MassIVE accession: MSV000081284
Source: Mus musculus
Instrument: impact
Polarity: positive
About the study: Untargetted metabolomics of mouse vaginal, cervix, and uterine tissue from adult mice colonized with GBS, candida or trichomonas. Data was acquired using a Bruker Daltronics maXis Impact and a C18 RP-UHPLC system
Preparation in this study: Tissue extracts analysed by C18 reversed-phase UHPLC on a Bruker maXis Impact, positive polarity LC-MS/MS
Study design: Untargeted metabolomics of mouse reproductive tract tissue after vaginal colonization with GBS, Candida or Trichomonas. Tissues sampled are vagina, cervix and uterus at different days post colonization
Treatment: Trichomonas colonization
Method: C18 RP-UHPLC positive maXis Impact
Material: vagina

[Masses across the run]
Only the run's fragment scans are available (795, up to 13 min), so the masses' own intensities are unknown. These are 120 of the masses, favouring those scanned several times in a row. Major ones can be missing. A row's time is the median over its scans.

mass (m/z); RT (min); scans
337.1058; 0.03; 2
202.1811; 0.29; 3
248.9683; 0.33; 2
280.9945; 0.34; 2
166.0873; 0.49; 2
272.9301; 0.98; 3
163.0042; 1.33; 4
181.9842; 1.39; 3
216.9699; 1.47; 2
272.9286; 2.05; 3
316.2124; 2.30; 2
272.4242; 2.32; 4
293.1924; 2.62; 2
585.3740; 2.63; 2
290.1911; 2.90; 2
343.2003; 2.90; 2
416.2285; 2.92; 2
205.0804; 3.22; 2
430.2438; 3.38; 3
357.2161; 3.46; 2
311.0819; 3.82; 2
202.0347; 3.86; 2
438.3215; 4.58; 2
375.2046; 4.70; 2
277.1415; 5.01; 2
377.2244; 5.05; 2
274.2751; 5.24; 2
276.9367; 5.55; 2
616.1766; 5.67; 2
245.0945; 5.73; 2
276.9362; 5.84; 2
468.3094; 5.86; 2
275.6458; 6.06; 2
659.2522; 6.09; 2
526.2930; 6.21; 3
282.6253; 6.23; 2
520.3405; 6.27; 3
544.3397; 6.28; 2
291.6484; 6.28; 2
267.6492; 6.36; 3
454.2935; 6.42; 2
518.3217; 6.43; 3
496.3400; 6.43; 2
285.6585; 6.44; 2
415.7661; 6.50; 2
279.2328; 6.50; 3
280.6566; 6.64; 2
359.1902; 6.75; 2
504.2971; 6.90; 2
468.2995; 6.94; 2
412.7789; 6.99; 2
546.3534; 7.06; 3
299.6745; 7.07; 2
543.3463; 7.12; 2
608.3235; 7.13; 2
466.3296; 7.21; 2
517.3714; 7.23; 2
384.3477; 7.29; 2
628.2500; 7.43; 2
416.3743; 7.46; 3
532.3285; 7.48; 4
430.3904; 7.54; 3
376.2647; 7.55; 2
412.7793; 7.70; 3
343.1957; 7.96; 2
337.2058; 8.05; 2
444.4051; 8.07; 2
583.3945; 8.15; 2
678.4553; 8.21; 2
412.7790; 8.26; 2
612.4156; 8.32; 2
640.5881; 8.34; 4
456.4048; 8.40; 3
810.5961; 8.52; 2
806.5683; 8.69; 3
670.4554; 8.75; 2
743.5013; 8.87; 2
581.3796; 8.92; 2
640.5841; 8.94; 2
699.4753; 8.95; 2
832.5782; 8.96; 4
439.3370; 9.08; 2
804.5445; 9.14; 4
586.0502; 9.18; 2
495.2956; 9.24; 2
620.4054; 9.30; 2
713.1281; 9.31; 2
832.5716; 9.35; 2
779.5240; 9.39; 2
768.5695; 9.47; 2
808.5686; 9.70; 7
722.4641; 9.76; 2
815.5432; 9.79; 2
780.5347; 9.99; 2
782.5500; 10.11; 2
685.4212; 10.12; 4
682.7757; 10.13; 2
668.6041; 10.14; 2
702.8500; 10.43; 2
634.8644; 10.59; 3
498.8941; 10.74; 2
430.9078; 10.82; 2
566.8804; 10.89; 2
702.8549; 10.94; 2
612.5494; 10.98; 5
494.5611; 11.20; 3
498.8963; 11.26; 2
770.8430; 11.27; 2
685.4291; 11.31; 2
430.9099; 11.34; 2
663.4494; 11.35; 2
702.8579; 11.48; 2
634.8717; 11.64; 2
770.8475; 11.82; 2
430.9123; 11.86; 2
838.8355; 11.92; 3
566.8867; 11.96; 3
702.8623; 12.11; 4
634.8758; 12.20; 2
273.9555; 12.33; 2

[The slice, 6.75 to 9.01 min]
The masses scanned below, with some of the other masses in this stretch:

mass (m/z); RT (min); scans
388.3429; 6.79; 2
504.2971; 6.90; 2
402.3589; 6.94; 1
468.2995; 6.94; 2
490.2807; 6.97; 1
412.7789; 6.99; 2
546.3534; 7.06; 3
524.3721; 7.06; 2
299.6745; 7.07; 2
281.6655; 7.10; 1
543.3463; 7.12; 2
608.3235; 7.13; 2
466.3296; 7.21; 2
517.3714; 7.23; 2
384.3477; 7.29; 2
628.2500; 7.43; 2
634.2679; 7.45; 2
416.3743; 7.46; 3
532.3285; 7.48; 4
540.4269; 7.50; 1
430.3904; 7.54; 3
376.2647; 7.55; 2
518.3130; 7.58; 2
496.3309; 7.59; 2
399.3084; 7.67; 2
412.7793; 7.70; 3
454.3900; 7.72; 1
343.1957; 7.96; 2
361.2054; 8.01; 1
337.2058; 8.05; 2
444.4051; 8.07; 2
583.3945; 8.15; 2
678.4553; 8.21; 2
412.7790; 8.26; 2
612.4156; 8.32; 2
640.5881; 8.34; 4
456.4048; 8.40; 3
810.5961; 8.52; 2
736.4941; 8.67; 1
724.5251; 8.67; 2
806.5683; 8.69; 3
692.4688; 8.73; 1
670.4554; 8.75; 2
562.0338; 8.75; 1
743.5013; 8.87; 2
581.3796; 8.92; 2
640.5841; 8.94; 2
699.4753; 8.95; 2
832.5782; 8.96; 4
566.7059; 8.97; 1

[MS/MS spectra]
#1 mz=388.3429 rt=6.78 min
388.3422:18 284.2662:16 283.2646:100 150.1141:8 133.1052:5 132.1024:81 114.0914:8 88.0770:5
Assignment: [M+H]+ of C22H45NO4; probably 2-[bis(2-hydroxyethyl)amino]ethyl hexadecanoate, CCCCCCCCCCCCCCCC(=O)OCCN(CCO)CCO or a near isomer. Likely class: Fatty Acyls.
Peak assignments: 388.3422 C22H46NO4+ (precursor); 283.2646 C18H35O2+; 132.1024 C6H14NO2+; 114.0914 C6H12NO+

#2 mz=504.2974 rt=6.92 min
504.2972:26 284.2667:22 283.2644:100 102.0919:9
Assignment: Ranked ion formulas (unconfirmed): C23H47NNaO7S+, score 0.09. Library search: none.

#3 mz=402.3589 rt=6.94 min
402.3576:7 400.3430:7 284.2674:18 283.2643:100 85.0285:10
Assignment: [M]+ of C23H48NO4; a weak lead is 2-hexadecanoyloxyethyl-bis(2-hydroxyethyl)-methylazanium, CCCCCCCCCCCCCCCC(=O)OCC[N+](C)(CCO)CCO or something close to it.
Peak assignments: 402.3576 C23H48NO4+ (precursor); 283.2643 C18H35O2+; 85.0285 C4H5O2+

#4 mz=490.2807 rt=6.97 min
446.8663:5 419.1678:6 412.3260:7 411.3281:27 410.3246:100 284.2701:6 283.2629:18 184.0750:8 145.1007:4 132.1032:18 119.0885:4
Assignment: Ion C22H45NNaO7S+, likely [M+Na]+ of C22H45NO7S; structure open.
Peak assignments: 410.3246 C22H45NNaO4+ (SO3 lost); 283.2629 C18H35O2+; 132.1032 C6H14NO2+; 119.0885 C6H15S+
Possible structures for C22H45NO7S [M+Na]+ (probability): CCCCCCCCCCCCCCCC(=O)OCCN(CCO)CCOS(=O)(=O)O (in silico) 20%; other 80%

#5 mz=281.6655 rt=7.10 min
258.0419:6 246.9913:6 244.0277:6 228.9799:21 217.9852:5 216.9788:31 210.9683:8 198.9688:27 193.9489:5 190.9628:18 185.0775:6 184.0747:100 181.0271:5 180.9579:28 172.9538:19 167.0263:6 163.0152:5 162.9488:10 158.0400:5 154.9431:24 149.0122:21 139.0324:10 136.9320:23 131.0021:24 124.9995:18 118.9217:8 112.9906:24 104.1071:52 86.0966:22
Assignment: Likely inorganic or metal-containing ion. A better scan would help confirm this.

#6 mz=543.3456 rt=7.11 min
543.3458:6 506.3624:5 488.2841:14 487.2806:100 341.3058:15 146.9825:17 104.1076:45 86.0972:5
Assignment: Formula: undetermined. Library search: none.

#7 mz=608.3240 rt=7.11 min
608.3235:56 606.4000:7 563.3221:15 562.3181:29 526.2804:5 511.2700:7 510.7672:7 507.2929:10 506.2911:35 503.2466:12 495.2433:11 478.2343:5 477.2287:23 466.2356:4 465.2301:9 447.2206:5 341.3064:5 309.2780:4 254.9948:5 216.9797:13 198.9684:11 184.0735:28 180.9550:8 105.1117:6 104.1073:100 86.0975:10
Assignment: Losses from the precursor: CH2O2 to 562.3181. Formula: undetermined. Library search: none.

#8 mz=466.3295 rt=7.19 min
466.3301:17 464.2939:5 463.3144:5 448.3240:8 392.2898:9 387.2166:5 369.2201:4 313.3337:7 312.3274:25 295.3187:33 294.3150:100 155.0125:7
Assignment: Probably LPE O-18:1, C23H48NO6P, as [M+H]+. A better scan would help confirm this.
Peak assignments: 466.3301 C23H49NO6P+ (precursor); 312.3274 C20H42NO+; 294.3150 C20H40N+

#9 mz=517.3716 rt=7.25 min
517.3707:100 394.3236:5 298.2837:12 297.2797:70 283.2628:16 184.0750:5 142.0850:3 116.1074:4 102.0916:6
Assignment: Best ion formula, uncertain: C26H54NaO8+. Another ion of the same compound would help confirm this.
Peak assignments: 517.3707 C26H54NaO8+ (precursor); 297.2797 C19H37O2+; 283.2628 C18H35O2+

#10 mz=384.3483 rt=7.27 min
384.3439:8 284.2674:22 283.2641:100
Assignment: Best ion formula, uncertain: C23H46NO3+.
Peak assignments: 283.2641 C18H35O2+

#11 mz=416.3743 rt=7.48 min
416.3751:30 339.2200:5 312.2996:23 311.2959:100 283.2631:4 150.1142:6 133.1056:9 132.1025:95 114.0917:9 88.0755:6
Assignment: [M+H]+ of C24H49NO4; a weak lead is CCCCCCCCCCCCCCCCCC(=O)OCCN(CCO)CCO or something close to it. Likely class: Fatty Acyls.
Peak assignments: 416.3751 C24H50NO4+ (precursor); 311.2959 C20H39O2+; 283.2631 C18H35O2+; 132.1025 C6H14NO2+; 114.0917 C6H12NO+; 88.0755 C4H10NO+

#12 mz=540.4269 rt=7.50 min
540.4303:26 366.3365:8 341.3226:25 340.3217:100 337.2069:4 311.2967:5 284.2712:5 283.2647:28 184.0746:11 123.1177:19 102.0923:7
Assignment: Ion C31H58NO6+, likely [M+H]+ of C31H57NO6; structure open.
Peak assignments: 540.4303 C31H58NO6+ (precursor); 366.3365 C23H44NO2+; 340.3217 C21H42NO2+; 311.2967 C20H39O2+; 283.2647 C18H35O2+; 123.1177 C9H15+; 102.0923 C5H12NO+
Possible structures for C31H57NO6 [M+H]+ (probability): CCCCCCCCCCCCCCCC(=O)OCCN1C(C)(C)CC(OC(=O)CCC(=O)O)CC1(C)C (in silico) 23%; other 77%

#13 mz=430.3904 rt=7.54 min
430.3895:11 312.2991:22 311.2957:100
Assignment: [M]+ of C25H52NO4; a weak lead is bis(2-hydroxyethyl)-methyl-(2-octadecanoyloxyethyl)azanium, CCCCCCCCCCCCCCCCCC(=O)OCC[N+](C)(CCO)CCO or something close to it.
Peak assignments: 430.3895 C25H52NO4+ (precursor); 311.2957 C20H39O2+

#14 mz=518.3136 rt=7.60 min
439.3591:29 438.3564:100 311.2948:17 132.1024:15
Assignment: Ion C24H49NNaO7S+, likely [M+Na]+ of C24H49NO7S; structure open.
Peak assignments: 438.3564 C24H49NNaO4+ (SO3 lost); 311.2948 C20H39O2+; 132.1024 C6H14NO2+
Possible structures for C24H49NO7S [M+Na]+ (probability): CCCCCCCCCCCCCCCCCC(=O)OCCN(CCO)CCOS(=O)(=O)O (in silico) 21%; other 79%

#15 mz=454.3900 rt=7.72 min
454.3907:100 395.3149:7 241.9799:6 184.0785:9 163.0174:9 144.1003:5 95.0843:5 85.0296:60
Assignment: Composition C27H52NO4+; not identified further. Likely class: Fatty Acyls. A better scan would help confirm this.
Peak assignments: 454.3907 C27H52NO4+ (precursor); 395.3149 C24H43O4+ (C3H9N lost); 85.0296 C4H5O2+

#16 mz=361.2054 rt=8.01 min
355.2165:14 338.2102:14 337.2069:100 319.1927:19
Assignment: Ranked ion formulas (unconfirmed): C19H29N4OS+, score 0.08. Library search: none.

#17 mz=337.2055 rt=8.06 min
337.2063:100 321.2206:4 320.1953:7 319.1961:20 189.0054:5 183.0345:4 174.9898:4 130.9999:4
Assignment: Best ion formula, uncertain: C19H30ClN2O+. A better scan would help confirm this.

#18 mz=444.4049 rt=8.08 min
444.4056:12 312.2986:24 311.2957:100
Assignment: Best ion formula, uncertain: C26H54NO4+.
Peak assignments: 444.4056 C26H54NO4+ (precursor); 311.2957 C20H39O2+
Possible structures for C26H54NO4 [M]+ (probability): CCCCCCCCCCCCCCCCCC(=O)OCC[N+](C)(C)CCOCCO (in silico) 11%; other 89%

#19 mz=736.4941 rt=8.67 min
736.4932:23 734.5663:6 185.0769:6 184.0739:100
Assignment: Best ion formula, uncertain: C41H71NO8P+. A better scan would help confirm this.
Peak assignments: 736.4932 C41H71NO8P+ (precursor); 184.0739 C5H15NO4P+

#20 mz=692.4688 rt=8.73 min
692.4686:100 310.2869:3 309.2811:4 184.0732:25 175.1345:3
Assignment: Best ion formula, uncertain: C39H67NO7P+. A better scan would help confirm this.
Peak assignments: 692.4686 C39H67NO7P+ (precursor); 309.2811 C20H37O2+; 184.0732 C5H15NO4P+; 175.1345 C9H19O3+

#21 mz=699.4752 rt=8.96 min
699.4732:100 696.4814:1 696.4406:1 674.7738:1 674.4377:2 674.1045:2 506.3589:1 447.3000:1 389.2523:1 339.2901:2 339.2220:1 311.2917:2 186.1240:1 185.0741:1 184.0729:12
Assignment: Best ion formula, uncertain: C37H68N2O8P+.
Peak assignments: 699.4732 C37H68N2O8P+ (precursor); 447.3000 C22H44N2O5P+; 339.2901 C21H39O3+

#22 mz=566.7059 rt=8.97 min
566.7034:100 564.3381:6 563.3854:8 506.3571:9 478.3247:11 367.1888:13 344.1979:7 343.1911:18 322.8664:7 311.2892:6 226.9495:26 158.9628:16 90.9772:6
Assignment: Likely inorganic or metal-containing ion. A better scan would help confirm this.

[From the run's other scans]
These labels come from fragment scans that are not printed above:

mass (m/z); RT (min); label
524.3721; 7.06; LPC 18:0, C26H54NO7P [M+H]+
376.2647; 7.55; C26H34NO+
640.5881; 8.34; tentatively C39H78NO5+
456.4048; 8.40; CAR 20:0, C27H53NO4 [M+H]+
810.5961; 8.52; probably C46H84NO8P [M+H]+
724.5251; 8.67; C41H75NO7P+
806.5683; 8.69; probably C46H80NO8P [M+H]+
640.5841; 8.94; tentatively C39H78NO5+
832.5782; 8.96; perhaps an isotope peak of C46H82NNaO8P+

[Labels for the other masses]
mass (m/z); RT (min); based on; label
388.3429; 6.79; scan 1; likely 2-[bis(2-hydroxyethyl)amino]ethyl hexadecanoate or an isomer, C22H45NO4 [M+H]+, usually a lab contaminant
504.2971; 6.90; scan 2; unassigned
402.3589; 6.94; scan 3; tentatively 2-hexadecanoyloxyethyl-bis(2-hydroxyethyl)-methylazanium or an isomer, C23H48NO4 [M]+, usually a lab contaminant
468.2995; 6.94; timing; probably [M+H]+ of the molecule that gives 490.2807 (C22H45NO7S)
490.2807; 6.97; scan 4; probably C22H45NO7S [M+Na]+
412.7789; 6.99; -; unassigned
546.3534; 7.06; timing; probably [M+Na]+ of the molecule that gives 524.3721 (LPC 18:0)
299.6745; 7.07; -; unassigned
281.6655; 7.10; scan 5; probably an inorganic or metal-containing ion
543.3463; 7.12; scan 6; unassigned
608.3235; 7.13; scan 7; unassigned
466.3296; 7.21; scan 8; likely LPE O-18:1, C23H48NO6P [M+H]+
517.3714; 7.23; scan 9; tentatively C26H54NaO8+
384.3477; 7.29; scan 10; tentatively C23H46NO3+
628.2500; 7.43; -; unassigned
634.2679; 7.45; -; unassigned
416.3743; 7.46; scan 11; tentatively CCCCCCCCCCCCCCCCCC(=O)OCCN(CCO)CCO or an isomer, C24H49NO4 [M+H]+, usually a lab contaminant
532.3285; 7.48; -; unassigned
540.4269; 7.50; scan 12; probably C31H57NO6 [M+H]+
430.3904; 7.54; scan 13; tentatively bis(2-hydroxyethyl)-methyl-(2-octadecanoyloxyethyl)azanium or an isomer, C25H52NO4 [M]+, usually a lab contaminant
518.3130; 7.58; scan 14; probably C24H49NO7S [M+Na]+
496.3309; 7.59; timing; probably [M+H]+ of the molecule that gives 518.3130 (C24H49NO7S)
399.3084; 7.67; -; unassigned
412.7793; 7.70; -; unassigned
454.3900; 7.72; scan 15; probably C27H52NO4+
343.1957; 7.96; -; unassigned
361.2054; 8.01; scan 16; unassigned
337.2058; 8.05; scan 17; tentatively C19H30ClN2O+
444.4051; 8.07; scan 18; tentatively C26H54NO4+
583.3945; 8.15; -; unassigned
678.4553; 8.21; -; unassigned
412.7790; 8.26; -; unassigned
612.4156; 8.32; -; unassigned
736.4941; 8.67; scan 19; tentatively C41H71NO8P+
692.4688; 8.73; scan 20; tentatively C39H67NO7P+
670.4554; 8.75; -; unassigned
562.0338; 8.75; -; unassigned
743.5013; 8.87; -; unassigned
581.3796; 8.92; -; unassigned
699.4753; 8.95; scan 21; tentatively C37H68N2O8P+
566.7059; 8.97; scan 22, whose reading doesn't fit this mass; unassigned

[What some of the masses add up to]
- At 6.97 min, 2 masses probably come from one molecule, C22H45NO7S: 490.2807 [M+Na]+ and 468.2995 [M+H]+.
- At 7.06 min, 2 masses probably come from one molecule, LPC 18:0 (C26H54NO7P): 524.3721 [M+H]+ and 546.3534 [M+Na]+.
- At 7.58 min, 2 masses probably come from one molecule, C24H49NO7S: 518.3130 [M+Na]+ and 496.3309 [M+H]+.